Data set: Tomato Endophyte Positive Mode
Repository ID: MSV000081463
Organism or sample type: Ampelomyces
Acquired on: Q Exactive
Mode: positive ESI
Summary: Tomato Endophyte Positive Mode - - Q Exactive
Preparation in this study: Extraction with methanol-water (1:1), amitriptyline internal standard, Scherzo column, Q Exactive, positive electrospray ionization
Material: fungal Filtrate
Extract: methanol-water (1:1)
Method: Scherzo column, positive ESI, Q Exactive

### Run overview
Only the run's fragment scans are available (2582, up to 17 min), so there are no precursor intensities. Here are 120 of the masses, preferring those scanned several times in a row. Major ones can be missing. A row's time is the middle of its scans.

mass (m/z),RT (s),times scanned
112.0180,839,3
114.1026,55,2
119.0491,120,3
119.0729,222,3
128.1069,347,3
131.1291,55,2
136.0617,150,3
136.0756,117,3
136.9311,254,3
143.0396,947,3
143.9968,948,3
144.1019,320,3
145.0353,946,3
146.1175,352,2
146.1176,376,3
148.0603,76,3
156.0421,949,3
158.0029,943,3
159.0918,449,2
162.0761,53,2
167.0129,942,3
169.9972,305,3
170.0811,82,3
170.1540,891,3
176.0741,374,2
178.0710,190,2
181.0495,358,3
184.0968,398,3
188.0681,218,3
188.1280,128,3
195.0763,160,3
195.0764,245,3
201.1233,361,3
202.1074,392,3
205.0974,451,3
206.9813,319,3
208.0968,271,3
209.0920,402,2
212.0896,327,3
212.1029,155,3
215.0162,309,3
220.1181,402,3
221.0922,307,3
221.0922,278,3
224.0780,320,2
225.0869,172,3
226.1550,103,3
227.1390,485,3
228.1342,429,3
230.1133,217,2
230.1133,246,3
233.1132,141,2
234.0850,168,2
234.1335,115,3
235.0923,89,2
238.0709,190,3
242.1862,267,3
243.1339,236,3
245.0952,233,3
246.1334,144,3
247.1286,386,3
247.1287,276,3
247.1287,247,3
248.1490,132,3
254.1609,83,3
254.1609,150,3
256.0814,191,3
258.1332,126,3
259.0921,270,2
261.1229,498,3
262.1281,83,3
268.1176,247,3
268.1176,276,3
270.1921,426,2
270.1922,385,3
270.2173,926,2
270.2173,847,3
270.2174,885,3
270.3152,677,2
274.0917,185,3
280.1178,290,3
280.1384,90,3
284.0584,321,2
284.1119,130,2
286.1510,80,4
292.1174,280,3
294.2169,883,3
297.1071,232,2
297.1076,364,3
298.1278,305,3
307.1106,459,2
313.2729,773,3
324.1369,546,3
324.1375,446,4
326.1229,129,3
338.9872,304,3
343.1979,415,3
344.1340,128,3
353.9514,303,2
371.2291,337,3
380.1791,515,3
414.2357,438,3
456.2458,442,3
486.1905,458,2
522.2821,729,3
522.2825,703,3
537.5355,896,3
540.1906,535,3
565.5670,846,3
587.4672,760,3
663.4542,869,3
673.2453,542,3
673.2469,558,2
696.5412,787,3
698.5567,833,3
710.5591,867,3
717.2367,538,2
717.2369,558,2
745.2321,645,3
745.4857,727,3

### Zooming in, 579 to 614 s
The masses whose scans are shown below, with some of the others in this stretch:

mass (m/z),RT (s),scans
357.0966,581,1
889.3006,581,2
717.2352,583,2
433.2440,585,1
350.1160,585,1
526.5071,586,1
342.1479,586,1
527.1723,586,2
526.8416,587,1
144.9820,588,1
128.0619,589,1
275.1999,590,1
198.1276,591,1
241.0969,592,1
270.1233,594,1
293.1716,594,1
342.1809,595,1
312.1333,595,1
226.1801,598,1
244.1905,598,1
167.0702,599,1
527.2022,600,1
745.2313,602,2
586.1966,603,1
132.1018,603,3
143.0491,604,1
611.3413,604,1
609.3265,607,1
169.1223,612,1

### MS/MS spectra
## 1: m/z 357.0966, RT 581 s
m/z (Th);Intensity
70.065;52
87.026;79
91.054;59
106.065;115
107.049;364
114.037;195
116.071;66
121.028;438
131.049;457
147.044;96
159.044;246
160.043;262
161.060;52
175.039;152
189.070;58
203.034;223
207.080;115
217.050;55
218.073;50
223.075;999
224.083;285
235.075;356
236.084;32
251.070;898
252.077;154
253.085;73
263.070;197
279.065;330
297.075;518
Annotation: [M+H]+ of Butyrolactone II (C19H16O7); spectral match. O(C)C(=O)C1(Cc2ccc(O)cc2)OC(=O)C(O)=C1c1ccc(O)cc1 Ambiguous: COC(=O)C1(Cc2ccc(O)cc2)OC(=O)C(=O)C1c1ccc(O)cc1 fits too. Compound class: Fatty Acyls.
Assigned peaks:
  107.049: C7H7O+
  121.028: C7H5O2+
  131.049: C9H7O+
  147.044: C9H7O2+
  159.044: C10H7O2+
  161.060: C10H9O2+
  175.039: C10H7O3+
  203.034: C11H7O4+
  207.080: C15H11O+
  223.075: C15H11O2+
  224.083: C15H12O2+•
  235.075: C16H11O2+
  251.070: C16H11O3+
  252.077: C16H12O3+•
  263.070: C17H11O3+ (C2H6O4 lost)
  279.065: C17H11O4+ (C2H6O3 lost)

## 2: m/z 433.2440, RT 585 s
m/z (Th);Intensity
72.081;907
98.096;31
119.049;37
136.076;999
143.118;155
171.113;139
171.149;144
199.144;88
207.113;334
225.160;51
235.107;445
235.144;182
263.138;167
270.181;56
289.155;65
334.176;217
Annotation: Ion C22H33N4O5+, likely [M+H]+ of C22H32N4O5; structure open.
Ranked candidates for C22H32N4O5 [M+H]+:
  CC1NC(=O)C(Cc2ccc(O)cc2)NC(=O)C(C(C)C)NC(=O)C(C(C)C)NC1=O (in silico) (9%)
  CC1NC(=O)C(C(C)C)NC(=O)C(C(C)C)NC(=O)C(Cc2ccc(O)cc2)NC1=O (in silico) (8%)
  other (83%)
Assigned peaks:
  72.081: C4H10N+
  136.076: C8H10NO+
  143.118: C7H15N2O+
  171.113: C8H15N2O2+
  171.149: C9H19N2O+
  199.144: C10H19N2O2+
  207.113: C11H15N2O2+
  225.160: C12H21N2O2+
  235.107: C12H15N2O3+
  235.144: C13H19N2O2+
  263.138: C14H19N2O3+
  270.181: C13H24N3O3+
  289.155: C16H21N2O3+
  334.176: C17H24N3O4+ (C5H9NO lost)

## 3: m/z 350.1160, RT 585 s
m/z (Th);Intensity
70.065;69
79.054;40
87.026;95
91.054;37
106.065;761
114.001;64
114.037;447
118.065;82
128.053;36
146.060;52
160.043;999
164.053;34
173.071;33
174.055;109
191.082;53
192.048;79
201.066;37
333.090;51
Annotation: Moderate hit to Ampicillin, S1C2C(N=C(O)C(N)c3ccccc3)C(=O)N2C(C(=O)O)C1(C)C; C16H19N3O4S as [M+H]+. The formula is firmer than the structure.
Assigned peaks:
  70.065: C4H8N+
  79.054: C6H7+
  87.026: C4H7S+
  91.054: C7H7+
  106.065: C7H8N+
  114.001: C4H4NOS+
  114.037: C5H8NS+
  118.065: C8H8N+
  146.060: C9H8NO+
  160.043: C6H10NO2S+
  164.053: C9H10NS+
  174.055: C10H8NO2+
  191.082: C10H11N2O2+
  192.048: C10H10NOS+
  333.090: C16H17N2O4S+ (NH3 lost)

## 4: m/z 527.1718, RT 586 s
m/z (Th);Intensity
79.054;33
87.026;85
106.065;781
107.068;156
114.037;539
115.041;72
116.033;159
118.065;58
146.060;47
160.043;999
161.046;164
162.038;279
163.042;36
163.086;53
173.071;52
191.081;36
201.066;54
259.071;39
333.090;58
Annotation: By mass alone: 118.065 C8H8N+, 106.065 C7H8N+.

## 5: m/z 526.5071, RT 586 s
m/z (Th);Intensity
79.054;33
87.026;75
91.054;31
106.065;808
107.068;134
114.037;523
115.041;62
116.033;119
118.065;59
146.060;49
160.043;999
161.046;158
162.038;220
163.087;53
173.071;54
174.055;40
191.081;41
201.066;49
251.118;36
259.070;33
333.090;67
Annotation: By mass alone: 118.065 C8H8N+, 106.065 C7H8N+.

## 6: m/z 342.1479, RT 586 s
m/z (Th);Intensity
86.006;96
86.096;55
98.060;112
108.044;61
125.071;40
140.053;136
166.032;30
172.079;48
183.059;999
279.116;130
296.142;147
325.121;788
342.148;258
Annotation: Ion C15H24N3O4S+, likely [M+H]+ of C15H23N3O4S; structure open. Likely class: Carboxylic acids and derivatives.
Assigned peaks:
  86.006: C3H4NS+
  86.096: C5H12N+
  98.060: C5H8NO+
  108.044: C6H6NO+
  140.053: C7H10NS+
  172.079: C8H14NOS+
  183.059: C8H11N2OS+
  279.116: C14H19N2O2S+ (CH5NO2 lost)
  296.142: C14H22N3O2S+ (CH2O2 lost)
  325.121: C15H21N2O4S+ (NH3 lost)
  342.148: C15H24N3O4S+ (precursor)

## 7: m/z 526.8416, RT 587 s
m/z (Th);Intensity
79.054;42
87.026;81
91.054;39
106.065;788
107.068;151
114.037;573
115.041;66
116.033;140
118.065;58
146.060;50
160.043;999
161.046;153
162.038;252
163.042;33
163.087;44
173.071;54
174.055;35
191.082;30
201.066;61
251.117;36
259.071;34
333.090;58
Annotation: By mass alone: 118.065 C8H8N+, 106.065 C7H8N+.

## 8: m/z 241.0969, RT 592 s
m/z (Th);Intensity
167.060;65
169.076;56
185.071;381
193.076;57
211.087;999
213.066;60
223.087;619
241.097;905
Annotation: Ion C14H13N2O2+, likely [M+H]+ of C14H12N2O2; structure open.
Ranked candidates for C14H12N2O2 [M+H]+:
  3-hydroxy-1-(9H-pyrido[3,4-b]indol-1-yl)propan-1-one, O=C(CCO)c1nccc2c1[nH]c1ccccc12 (in silico) (21%)
  other (79%)
Assigned peaks:
  167.060: C11H7N2+ (C3H6O2 lost)
  169.076: C11H9N2+ (C3H4O2 lost)
  185.071: C11H9N2O+ (C3H4O lost)
  193.076: C13H9N2+ (CH4O2 lost)
  211.087: C13H11N2O+ (CH2O lost)
  213.066: C12H9N2O2+ (C2H4 lost)
  223.087: C14H11N2O+ (H2O lost)
  241.097: C14H13N2O2+ (precursor)

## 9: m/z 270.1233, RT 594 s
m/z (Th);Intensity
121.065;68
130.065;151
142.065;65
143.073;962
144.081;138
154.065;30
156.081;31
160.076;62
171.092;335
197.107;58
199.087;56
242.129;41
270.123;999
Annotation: Ion C15H16N3O2+, likely [M+H]+ of C15H15N3O2; structure open.
Ranked candidates for C15H15N3O2 [M+H]+:
  CC1NC(=O)C2Cc3c([nH]c4ccccc34)CN2C1=O (43%)
  other (57%)
Assigned peaks:
  121.065: C8H9O+
  130.065: C9H8N+
  142.065: C10H8N+
  143.073: C10H9N+•
  144.081: C10H10N+
  160.076: C10H10NO+
  171.092: C11H11N2+ (C4H5NO2 lost)
  197.107: C13H13N2+ (C2H3NO2 lost)
  199.087: C12H11N2O+ (C3H5NO lost)
  242.129: C14H16N3O+ (CO lost)
  270.123: C15H16N3O2+ (precursor)

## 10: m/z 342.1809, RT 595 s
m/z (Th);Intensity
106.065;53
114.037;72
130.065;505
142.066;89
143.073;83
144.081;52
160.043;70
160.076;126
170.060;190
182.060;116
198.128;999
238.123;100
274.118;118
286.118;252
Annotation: Losses from the precursor: C4H8 to 286.118, C5H8 to 274.118. Ranked ion formulas (unconfirmed): C19H24N3O3+, score 0.77. Top candidate: [M+H]+ of C19H23N3O3. Under C19H24N3O3+: fragment formulas: 286.118 C15H16N3O3+, 274.118 C14H16N3O3+, 238.123 C16H16NO+, 198.128 C14H16N+, 182.060 C12H8NO+, 170.060 C11H8NO+, 160.076 C10H10NO+, 144.081 C10H10N+, 142.066 C10H8N+, 130.065 C9H8N+, 106.065 C7H8N+.

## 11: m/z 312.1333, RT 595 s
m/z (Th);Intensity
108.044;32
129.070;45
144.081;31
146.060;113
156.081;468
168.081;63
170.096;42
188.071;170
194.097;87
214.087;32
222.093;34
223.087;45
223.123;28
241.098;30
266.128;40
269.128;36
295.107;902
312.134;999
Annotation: Ion C17H18N3O3+, likely [M+H]+ of C17H17N3O3; structure open.
Assigned peaks:
  129.070: C10H9+
  146.060: C9H8NO+
  156.081: C11H10N+
  168.081: C12H10N+
  170.096: C12H12N+
  188.071: C11H10NO2+
  194.097: C14H12N+
  223.087: C14H11N2O+ (C3H7NO2 lost)
  266.128: C16H16N3O+ (CH2O2 lost)
  269.128: C16H17N2O2+ (HNCO lost)
  295.107: C17H15N2O3+ (NH3 lost)
  312.134: C17H18N3O3+ (precursor)

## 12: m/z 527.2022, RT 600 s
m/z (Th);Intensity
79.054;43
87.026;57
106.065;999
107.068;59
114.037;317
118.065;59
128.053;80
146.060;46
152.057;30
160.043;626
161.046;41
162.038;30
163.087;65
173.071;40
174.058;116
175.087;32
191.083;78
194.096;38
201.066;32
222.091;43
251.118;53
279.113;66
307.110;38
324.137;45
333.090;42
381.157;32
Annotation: By mass alone: 118.065 C8H8N+, 106.065 C7H8N+.

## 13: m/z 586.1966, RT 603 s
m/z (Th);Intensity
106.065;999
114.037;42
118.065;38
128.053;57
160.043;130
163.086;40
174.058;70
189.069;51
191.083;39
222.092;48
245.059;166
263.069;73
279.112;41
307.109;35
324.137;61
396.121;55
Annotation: By mass alone: 106.065 C7H8N+.

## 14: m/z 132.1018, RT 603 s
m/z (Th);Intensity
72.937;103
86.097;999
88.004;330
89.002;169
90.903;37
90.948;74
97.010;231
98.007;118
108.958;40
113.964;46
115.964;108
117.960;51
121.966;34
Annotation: Ion C6H14NO2+, likely [M+H]+ of C6H13NO2; structure open. Some main peaks are unassigned, so the spectrum may be mixed.

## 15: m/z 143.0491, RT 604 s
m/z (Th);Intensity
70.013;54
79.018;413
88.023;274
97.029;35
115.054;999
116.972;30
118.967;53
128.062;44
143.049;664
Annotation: The ion is C10H7O+.
Assigned peaks:
  79.018: C5H3O+ (C5H4 lost)
  115.054: C9H7+ (CO lost)
  143.049: C10H7O+ (precursor)

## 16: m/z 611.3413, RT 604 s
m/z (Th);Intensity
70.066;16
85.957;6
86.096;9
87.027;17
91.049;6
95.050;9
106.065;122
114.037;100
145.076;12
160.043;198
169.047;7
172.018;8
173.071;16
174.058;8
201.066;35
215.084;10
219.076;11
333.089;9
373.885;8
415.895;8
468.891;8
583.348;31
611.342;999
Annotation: Losses from the precursor: CO to 583.348. By mass alone: 145.076 C9H9N2+, 106.065 C7H8N+, 70.066 C4H8N+.

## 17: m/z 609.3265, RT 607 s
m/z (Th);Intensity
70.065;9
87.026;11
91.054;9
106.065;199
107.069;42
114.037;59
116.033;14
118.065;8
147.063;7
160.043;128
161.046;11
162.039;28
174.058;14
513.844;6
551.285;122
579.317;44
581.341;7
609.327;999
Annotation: Ion formula probably C31H46N4NaO7+. Another ion of the same compound would help confirm this.
Assigned peaks:
  70.065: C4H8N+
  91.054: C7H7+
  106.065: C7H8N+
  118.065: C8H8N+
  579.317: C30H44N4NaO6+ (CH2O lost)
  609.327: C31H46N4NaO7+ (precursor)

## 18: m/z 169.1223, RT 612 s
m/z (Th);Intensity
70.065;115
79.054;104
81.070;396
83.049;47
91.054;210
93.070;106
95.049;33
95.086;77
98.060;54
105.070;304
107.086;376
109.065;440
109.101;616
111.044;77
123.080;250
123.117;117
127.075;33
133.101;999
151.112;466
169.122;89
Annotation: Level 4: C10H17O2+.
Assigned peaks:
  79.054: C6H7+ (C4H10O2 lost)
  81.070: C6H9+ (C4H8O2 lost)
  83.049: C5H7O+ (C5H10O lost)
  91.054: C7H7+
  93.070: C7H9+ (C3H8O2 lost)
  95.086: C7H11+ (C3H6O2 lost)
  105.070: C8H9+
  107.086: C8H11+ (C2H6O2 lost)
  109.065: C7H9O+ (C3H8O lost)
  109.101: C8H13+ (C2H4O2 lost)
  111.044: C6H7O2+ (C4H10 lost)
  123.080: C8H11O+ (C2H6O lost)
  123.117: C9H15+ (CH2O2 lost)
  133.101: C10H13+ (2 H2O lost)
  151.112: C10H15O+ (H2O lost)
  169.122: C10H17O2+ (precursor)

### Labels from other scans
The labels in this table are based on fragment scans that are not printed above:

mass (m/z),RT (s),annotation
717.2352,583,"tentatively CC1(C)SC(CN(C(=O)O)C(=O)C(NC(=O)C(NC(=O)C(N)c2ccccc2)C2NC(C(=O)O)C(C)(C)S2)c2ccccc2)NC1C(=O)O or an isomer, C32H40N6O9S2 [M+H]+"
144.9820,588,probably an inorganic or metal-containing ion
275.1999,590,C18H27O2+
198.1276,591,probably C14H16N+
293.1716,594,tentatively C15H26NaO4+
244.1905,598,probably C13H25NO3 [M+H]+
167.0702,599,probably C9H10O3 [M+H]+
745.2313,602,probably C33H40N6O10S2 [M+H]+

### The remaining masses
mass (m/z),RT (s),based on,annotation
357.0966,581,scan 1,"putatively Butyrolactone II or an isomer, C19H16O7 [M+H]+"
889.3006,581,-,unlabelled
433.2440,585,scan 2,probably C22H32N4O5 [M+H]+
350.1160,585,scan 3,"tentatively Ampicillin or an isomer, C16H19N3O4S [M+H]+"
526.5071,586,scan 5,unlabelled
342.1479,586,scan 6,probably C15H23N3O4S [M+H]+
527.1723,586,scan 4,unlabelled
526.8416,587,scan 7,unlabelled
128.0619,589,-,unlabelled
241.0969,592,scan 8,probably C14H12N2O2 [M+H]+
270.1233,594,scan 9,probably C15H15N3O2 [M+H]+
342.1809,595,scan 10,unlabelled
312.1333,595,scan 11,probably C17H17N3O3 [M+H]+
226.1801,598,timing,probably [M+H-H2O]+ of the molecule that gives 244.1905 (C13H25NO3)
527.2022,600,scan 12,unlabelled
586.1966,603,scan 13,unlabelled
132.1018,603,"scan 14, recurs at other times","probably C6H13NO2 [M+H]+ (the spectrum may be mixed) (perhaps background, or a peak's tail)"
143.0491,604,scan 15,C10H7O+
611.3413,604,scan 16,unlabelled
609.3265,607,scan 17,tentatively C31H46N4NaO7+
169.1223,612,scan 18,C10H17O2+

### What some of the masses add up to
- At 598 s, 2 masses probably come from one molecule, C13H25NO3: 244.1905 [M+H]+ and 226.1801 [M+H-H2O]+.